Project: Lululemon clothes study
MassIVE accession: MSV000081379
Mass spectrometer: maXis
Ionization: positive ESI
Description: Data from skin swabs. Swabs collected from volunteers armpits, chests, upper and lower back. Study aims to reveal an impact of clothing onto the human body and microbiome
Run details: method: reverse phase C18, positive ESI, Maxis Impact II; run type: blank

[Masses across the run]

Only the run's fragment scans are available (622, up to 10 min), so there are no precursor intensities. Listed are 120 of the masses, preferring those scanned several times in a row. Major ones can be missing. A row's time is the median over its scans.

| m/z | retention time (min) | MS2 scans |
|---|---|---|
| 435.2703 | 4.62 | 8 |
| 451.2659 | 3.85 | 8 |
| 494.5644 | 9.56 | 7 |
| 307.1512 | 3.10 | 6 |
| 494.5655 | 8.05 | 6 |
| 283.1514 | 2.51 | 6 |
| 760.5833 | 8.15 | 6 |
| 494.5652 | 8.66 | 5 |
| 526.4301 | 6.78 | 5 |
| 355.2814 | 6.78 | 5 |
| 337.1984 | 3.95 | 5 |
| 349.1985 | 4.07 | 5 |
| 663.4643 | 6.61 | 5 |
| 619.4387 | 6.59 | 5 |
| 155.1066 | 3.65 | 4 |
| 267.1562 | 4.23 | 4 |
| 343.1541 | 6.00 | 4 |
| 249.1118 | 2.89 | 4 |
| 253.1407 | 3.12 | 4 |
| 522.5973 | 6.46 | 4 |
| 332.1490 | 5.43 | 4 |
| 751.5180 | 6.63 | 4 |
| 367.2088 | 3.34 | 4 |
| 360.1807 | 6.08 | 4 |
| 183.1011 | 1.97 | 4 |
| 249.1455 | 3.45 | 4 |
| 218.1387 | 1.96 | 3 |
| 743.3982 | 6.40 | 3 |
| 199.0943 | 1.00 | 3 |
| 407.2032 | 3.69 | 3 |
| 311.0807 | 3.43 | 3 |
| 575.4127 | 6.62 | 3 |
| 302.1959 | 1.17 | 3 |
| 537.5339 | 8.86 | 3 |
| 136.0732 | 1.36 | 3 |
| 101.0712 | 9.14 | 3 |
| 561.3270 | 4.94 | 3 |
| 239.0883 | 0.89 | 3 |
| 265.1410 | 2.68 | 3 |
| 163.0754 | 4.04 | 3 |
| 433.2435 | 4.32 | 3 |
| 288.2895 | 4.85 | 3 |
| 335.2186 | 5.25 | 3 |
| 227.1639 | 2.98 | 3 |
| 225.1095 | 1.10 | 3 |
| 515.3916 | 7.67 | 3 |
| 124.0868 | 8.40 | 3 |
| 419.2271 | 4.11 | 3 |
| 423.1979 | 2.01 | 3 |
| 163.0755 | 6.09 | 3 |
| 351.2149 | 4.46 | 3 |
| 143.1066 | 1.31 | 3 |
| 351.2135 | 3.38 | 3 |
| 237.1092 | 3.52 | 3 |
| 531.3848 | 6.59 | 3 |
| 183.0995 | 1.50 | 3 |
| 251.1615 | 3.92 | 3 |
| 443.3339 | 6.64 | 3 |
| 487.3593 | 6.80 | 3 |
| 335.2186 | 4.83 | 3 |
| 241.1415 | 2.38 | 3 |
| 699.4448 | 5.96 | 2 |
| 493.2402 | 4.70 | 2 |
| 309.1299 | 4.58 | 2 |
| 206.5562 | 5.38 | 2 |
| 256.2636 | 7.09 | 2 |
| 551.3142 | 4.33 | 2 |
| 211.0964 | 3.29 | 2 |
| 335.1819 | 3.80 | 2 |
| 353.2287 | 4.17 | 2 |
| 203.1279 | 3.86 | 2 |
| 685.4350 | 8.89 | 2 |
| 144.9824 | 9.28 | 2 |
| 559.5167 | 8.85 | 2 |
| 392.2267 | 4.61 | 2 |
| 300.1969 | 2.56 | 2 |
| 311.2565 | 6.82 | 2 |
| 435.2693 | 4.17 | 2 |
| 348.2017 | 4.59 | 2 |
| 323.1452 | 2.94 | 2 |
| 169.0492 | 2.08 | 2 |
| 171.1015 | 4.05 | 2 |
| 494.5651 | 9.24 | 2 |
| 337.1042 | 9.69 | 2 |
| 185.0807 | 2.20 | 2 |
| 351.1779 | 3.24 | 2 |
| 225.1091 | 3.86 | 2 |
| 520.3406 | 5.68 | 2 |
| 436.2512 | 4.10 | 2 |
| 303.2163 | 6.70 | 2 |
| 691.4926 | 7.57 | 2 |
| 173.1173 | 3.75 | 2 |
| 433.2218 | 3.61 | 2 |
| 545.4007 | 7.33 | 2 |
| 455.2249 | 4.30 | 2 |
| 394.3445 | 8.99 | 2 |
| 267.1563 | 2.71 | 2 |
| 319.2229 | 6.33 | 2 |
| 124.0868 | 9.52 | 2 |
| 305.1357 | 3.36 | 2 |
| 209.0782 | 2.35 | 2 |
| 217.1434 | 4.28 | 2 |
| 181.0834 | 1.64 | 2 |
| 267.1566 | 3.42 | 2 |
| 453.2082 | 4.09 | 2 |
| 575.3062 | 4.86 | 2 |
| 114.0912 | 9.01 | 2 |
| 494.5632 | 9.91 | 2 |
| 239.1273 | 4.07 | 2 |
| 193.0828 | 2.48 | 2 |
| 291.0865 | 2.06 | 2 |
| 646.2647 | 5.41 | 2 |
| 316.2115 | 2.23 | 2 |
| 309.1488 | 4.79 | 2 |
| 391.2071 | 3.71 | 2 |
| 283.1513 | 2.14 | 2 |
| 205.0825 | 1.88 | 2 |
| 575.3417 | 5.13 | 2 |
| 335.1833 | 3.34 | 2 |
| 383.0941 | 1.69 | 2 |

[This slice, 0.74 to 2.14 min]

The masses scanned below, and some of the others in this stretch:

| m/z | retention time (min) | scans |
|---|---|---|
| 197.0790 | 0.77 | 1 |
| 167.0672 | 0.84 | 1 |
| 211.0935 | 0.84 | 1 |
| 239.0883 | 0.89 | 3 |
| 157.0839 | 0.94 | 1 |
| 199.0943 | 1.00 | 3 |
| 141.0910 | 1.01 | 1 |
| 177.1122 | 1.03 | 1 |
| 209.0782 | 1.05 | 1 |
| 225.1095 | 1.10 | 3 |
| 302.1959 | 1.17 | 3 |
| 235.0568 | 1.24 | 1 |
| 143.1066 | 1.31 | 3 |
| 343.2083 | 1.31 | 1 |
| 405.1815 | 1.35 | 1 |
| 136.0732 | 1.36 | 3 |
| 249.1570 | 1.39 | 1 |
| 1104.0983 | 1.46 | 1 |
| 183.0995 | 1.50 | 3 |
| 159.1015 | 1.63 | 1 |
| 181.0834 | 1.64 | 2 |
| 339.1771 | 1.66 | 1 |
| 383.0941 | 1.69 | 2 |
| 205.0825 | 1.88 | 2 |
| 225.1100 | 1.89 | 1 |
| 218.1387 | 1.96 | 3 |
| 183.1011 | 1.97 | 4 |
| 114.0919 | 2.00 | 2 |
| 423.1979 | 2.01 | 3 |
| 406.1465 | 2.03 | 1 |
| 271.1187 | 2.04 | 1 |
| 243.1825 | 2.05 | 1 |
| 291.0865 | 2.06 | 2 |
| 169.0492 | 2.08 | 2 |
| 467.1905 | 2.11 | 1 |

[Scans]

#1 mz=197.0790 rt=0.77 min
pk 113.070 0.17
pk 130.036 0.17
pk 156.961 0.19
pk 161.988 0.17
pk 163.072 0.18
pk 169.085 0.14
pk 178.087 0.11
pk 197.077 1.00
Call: Tentative composition C8H14NaO4+. This scan alone may not settle the call.

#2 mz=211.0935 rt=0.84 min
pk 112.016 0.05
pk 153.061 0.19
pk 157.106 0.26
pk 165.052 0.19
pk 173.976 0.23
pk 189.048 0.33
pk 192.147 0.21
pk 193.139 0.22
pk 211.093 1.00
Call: Tentative composition C9H16NaO4+. This ion alone may not settle the call.

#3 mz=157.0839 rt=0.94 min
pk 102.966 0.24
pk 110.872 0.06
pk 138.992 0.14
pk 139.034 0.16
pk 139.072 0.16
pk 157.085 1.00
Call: Tentative composition C6H14NaO3+. This scan alone may not settle the call.

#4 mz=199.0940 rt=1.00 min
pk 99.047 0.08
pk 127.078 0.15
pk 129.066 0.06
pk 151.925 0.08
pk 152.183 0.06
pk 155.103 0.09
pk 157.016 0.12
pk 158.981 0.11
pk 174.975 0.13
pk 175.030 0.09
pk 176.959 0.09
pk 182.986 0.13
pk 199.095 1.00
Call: Tentative composition C10H15O4+. This scan alone may not settle the call.

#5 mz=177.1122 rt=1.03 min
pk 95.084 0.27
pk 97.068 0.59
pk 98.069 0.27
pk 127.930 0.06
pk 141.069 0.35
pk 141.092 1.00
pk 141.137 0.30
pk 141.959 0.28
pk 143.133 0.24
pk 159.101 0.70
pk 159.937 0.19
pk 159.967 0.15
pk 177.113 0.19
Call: C8H17O4+; most likely C8H16O4 as [M+H]+. No structure assigned.

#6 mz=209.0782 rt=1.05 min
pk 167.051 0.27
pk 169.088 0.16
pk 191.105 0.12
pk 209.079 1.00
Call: Tentative composition C9H14NaO4+. This ion alone may not settle the call.

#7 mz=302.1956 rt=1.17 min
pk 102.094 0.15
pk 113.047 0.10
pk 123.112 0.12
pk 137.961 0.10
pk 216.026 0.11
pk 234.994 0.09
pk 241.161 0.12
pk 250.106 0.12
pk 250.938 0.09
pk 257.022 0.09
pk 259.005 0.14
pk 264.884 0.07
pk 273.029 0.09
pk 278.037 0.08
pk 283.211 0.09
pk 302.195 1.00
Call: Tentative composition C15H28NO5+. This scan alone may not settle the call.

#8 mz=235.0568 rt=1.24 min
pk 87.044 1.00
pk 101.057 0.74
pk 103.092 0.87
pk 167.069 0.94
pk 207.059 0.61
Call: Level 4: C10H13F2O2S+.
Fragment ions: 87.044 C4H7O2+ | 103.092 C6H12F+

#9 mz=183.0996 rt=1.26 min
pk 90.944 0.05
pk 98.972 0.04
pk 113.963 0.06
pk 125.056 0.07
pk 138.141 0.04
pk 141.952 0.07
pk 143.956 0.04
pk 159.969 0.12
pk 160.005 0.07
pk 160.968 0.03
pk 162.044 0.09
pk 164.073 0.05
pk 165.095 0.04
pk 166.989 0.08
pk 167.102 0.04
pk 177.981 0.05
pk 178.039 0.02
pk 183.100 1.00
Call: Tentative composition C10H15O3+. This scan alone may not settle the call.

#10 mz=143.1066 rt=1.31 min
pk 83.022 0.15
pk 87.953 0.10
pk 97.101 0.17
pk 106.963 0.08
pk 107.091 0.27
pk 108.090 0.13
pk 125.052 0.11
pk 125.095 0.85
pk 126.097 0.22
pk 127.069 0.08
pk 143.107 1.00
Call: C8H15O2+; most likely C8H14O2 as [M+H]+. No structure assigned. This scan alone may not settle the call.
Possible structures for C8H14O2 [M+H]+ (probability): gamma-Octanolactone, CCCCC1CCC(=O)O1 0.30 | 5-hydroxy-3,5-dimethylhex-3-en-2-one, CC(=O)C(C)=CC(C)(C)O 0.03 | 1-(2-methyloxolan-2-yl)propan-1-one, CCC(=O)C1(C)CCCO1 0.03 | other 0.64
Fragment ions: 97.101 C7H13+ | 125.095 C8H13O+ | 143.107 precursor

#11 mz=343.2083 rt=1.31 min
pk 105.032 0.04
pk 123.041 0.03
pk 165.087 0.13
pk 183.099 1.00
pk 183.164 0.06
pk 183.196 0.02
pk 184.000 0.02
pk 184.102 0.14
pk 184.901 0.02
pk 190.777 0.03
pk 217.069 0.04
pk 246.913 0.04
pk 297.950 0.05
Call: Ion formula C16H32NaO6+; adduct and structure open.
Fragment ions: 165.087 C8H14NaO2+

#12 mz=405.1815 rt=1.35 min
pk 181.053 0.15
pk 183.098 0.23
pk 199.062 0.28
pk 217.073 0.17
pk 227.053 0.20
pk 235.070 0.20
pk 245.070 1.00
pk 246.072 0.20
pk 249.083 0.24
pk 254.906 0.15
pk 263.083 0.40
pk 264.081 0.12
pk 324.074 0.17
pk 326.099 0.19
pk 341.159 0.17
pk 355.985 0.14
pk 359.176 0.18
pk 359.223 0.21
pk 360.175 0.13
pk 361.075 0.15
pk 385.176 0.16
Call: Losses from the precursor: HF to 385.176, CH2O2 to 359.176. No formula scored well. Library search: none.

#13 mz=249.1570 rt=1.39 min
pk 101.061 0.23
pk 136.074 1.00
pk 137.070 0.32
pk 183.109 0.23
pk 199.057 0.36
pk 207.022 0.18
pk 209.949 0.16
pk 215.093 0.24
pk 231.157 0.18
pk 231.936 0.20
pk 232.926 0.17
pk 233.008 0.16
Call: Ion formula C12H22N2NaO2+; adduct and structure open. This scan alone may not settle the call.
Fragment ions: 101.061 C5H9O2+ | 136.074 C6H11NNaO+ | 183.109 C7H16N2NaO2+

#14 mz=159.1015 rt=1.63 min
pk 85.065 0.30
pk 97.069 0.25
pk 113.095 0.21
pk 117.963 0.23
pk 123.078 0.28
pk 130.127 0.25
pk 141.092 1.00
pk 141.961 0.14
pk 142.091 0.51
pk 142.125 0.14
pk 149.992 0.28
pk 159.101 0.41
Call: C8H15O3+; most likely C8H14O3 as [M+H]+. No structure assigned.

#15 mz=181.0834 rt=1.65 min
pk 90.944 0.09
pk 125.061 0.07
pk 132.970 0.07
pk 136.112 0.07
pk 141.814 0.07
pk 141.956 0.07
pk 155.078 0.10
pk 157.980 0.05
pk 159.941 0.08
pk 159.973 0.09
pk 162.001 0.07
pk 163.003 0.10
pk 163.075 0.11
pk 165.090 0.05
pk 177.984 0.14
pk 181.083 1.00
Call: Elutes with scan 14, and the two masses fit one molecule, C8H14O3, as [M+H]+ there and [M+Na]+ here. The ion is then C8H14NaO3+.

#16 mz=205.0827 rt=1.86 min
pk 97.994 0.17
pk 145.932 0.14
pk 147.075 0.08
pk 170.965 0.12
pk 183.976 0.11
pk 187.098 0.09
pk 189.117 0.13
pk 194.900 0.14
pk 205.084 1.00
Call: Ion formula C10H14NaO3+; adduct and structure open. This ion alone may not settle the call.

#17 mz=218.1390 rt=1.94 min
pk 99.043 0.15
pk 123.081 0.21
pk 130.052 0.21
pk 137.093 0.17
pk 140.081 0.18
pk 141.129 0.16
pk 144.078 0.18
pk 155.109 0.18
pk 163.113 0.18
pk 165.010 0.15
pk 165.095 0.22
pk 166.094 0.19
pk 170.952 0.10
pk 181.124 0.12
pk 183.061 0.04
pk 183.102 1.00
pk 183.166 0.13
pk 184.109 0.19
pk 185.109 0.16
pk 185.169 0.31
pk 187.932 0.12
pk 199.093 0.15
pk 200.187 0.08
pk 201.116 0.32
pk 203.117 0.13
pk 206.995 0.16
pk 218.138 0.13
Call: Tentative composition C10H20NO4+.

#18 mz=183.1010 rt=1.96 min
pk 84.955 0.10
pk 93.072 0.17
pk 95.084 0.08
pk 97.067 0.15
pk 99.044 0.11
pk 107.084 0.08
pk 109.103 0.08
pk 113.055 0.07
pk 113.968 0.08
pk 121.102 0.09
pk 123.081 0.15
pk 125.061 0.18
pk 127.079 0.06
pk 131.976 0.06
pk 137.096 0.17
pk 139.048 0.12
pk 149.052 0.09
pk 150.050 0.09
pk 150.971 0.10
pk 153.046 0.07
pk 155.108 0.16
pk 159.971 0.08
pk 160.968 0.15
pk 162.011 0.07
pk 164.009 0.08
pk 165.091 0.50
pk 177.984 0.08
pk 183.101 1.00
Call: C10H15O3+; most likely C10H14O3 as [M+H]+. No structure assigned.
Fragment ions: 93.072 C7H9+ | 95.084 C7H11+ | 99.044 C5H7O2+ | 107.084 C8H11+ | 109.103 C8H13+ | 121.102 C9H13+ | 123.081 C8H11O+ | 125.061 C7H9O2+ | 137.096 C9H13O+ | 155.108 C9H15O2+ | 165.091 C10H13O2+ | 183.101 precursor

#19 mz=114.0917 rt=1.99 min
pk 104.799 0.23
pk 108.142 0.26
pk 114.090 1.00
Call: Ion formula C6H12NO+; adduct and structure open. This scan alone may not settle the call.

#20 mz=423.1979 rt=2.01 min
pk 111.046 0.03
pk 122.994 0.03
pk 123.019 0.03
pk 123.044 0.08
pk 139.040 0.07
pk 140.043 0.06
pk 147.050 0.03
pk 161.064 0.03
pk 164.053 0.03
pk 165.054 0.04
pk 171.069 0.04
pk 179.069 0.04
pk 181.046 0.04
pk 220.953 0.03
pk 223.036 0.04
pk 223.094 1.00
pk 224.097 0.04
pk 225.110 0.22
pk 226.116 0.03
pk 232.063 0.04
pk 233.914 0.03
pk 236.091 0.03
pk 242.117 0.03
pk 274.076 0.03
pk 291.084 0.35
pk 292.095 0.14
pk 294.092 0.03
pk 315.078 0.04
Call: Tentative composition C20H32NaO8+.
Fragment ions: 139.040 C7H7O3+ | 181.046 C7H10NaO4+ | 223.094 C10H16NaO4+ | 291.084 C13H16NaO6+

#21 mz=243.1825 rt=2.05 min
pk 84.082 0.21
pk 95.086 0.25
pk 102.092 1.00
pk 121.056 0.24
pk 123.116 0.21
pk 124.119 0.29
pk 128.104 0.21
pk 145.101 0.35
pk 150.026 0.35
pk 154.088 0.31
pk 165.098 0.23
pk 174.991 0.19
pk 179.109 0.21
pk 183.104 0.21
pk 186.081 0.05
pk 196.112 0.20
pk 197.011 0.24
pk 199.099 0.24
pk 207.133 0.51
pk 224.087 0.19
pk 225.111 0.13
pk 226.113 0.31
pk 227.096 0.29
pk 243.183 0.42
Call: Small ions: 95.086 C7H11+, 84.082 C5H10N+. Possible markers: 84.082 (lysine or pipecolate immonium). No formula scored well. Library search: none.

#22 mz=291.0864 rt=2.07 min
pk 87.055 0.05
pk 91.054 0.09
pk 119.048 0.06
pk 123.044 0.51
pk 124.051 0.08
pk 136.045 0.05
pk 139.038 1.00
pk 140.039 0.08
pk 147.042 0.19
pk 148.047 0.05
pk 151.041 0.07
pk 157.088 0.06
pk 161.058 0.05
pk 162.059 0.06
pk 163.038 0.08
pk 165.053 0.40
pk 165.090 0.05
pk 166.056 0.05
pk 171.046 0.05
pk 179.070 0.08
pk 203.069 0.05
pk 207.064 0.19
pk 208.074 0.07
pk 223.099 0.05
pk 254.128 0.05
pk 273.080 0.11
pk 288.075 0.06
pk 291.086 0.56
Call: [M+H]+ of C15H14O6, probably epicatechin, Oc1cc(O)c2c(c1)OC(c1ccc(O)c(O)c1)C(O)C2.
Possible structures for C15H14O6 [M+H]+ (probability): epicatechin, Oc1cc(O)c2c(c1)OC(c1ccc(O)c(O)c1)C(O)C2 0.80 | other 0.20
Fragment ions: 91.054 C7H7+ benzyl/tropylium | 119.048 C8H7O+ | 123.044 C7H7O2+ | 139.038 C7H7O3+ | 161.058 C10H9O2+ | 163.038 C9H7O3+ | 171.046 C11H7O2+ | 179.070 C10H11O3+ | 203.069 C12H11O3+ | 207.064 C11H11O4+ | 291.086 precursor

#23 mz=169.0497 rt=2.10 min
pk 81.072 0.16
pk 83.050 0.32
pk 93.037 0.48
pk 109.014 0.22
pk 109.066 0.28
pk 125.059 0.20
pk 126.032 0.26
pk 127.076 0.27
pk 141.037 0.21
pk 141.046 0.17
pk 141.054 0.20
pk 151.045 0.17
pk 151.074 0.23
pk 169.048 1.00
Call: Ion formula C8H9O4+; adduct and structure open. This scan alone may not settle the call.

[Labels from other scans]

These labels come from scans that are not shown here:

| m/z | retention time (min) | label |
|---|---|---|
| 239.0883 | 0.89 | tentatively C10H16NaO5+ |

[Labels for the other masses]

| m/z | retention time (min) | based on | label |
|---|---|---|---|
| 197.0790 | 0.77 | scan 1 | tentatively C8H14NaO4+ |
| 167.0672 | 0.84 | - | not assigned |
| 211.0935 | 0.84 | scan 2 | tentatively C9H16NaO4+ |
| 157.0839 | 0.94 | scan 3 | tentatively C6H14NaO3+ |
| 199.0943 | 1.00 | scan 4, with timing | tentatively C10H15O4+, though it may just be [M+Na]+ of the molecule that gives 177.1122 (C8H16O4) |
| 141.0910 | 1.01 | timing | probably [M+H-2H2O]+ of the molecule that gives 177.1122 (C8H16O4) |
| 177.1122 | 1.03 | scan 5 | probably C8H16O4 [M+H]+ |
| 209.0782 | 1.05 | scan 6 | tentatively C9H14NaO4+ |
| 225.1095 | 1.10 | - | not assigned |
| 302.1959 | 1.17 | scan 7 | tentatively C15H28NO5+ |
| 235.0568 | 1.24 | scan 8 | C10H13F2O2S+ |
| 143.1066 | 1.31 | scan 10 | probably C8H14O2 [M+H]+ |
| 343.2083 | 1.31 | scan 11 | C16H32NaO6+ |
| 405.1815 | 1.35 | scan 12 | not assigned |
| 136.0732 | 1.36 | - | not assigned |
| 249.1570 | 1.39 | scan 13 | probably C12H22N2NaO2+ |
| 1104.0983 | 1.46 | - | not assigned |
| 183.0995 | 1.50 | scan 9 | tentatively C10H15O3+ |
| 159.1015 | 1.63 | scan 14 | probably C8H14O3 [M+H]+ |
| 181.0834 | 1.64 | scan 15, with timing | probably [M+Na]+ of the molecule that gives 159.1015 (C8H14O3) |
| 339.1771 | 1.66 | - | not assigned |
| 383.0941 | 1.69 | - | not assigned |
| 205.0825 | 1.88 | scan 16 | probably C10H14NaO3+ |
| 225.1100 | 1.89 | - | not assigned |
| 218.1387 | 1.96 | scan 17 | tentatively C10H20NO4+ |
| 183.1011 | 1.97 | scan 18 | probably C10H14O3 [M+H]+ |
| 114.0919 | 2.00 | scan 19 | probably C6H12NO+ |
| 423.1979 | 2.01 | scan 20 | tentatively C20H32NaO8+ |
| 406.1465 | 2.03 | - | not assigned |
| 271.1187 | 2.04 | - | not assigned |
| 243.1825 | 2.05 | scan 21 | not assigned |
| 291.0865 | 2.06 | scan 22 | likely epicatechin, C15H14O6 [M+H]+ |
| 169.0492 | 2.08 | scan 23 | probably C8H9O4+ |
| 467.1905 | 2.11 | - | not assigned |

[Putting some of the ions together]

- At 1.03 min, 2 masses probably come from one molecule, C8H16O4: 177.1122 [M+H]+ and 141.0910 [M+H-2H2O]+.
- At 1.63 min, 2 masses probably come from one molecule, C8H14O3: 159.1015 [M+H]+ and 181.0834 [M+Na]+.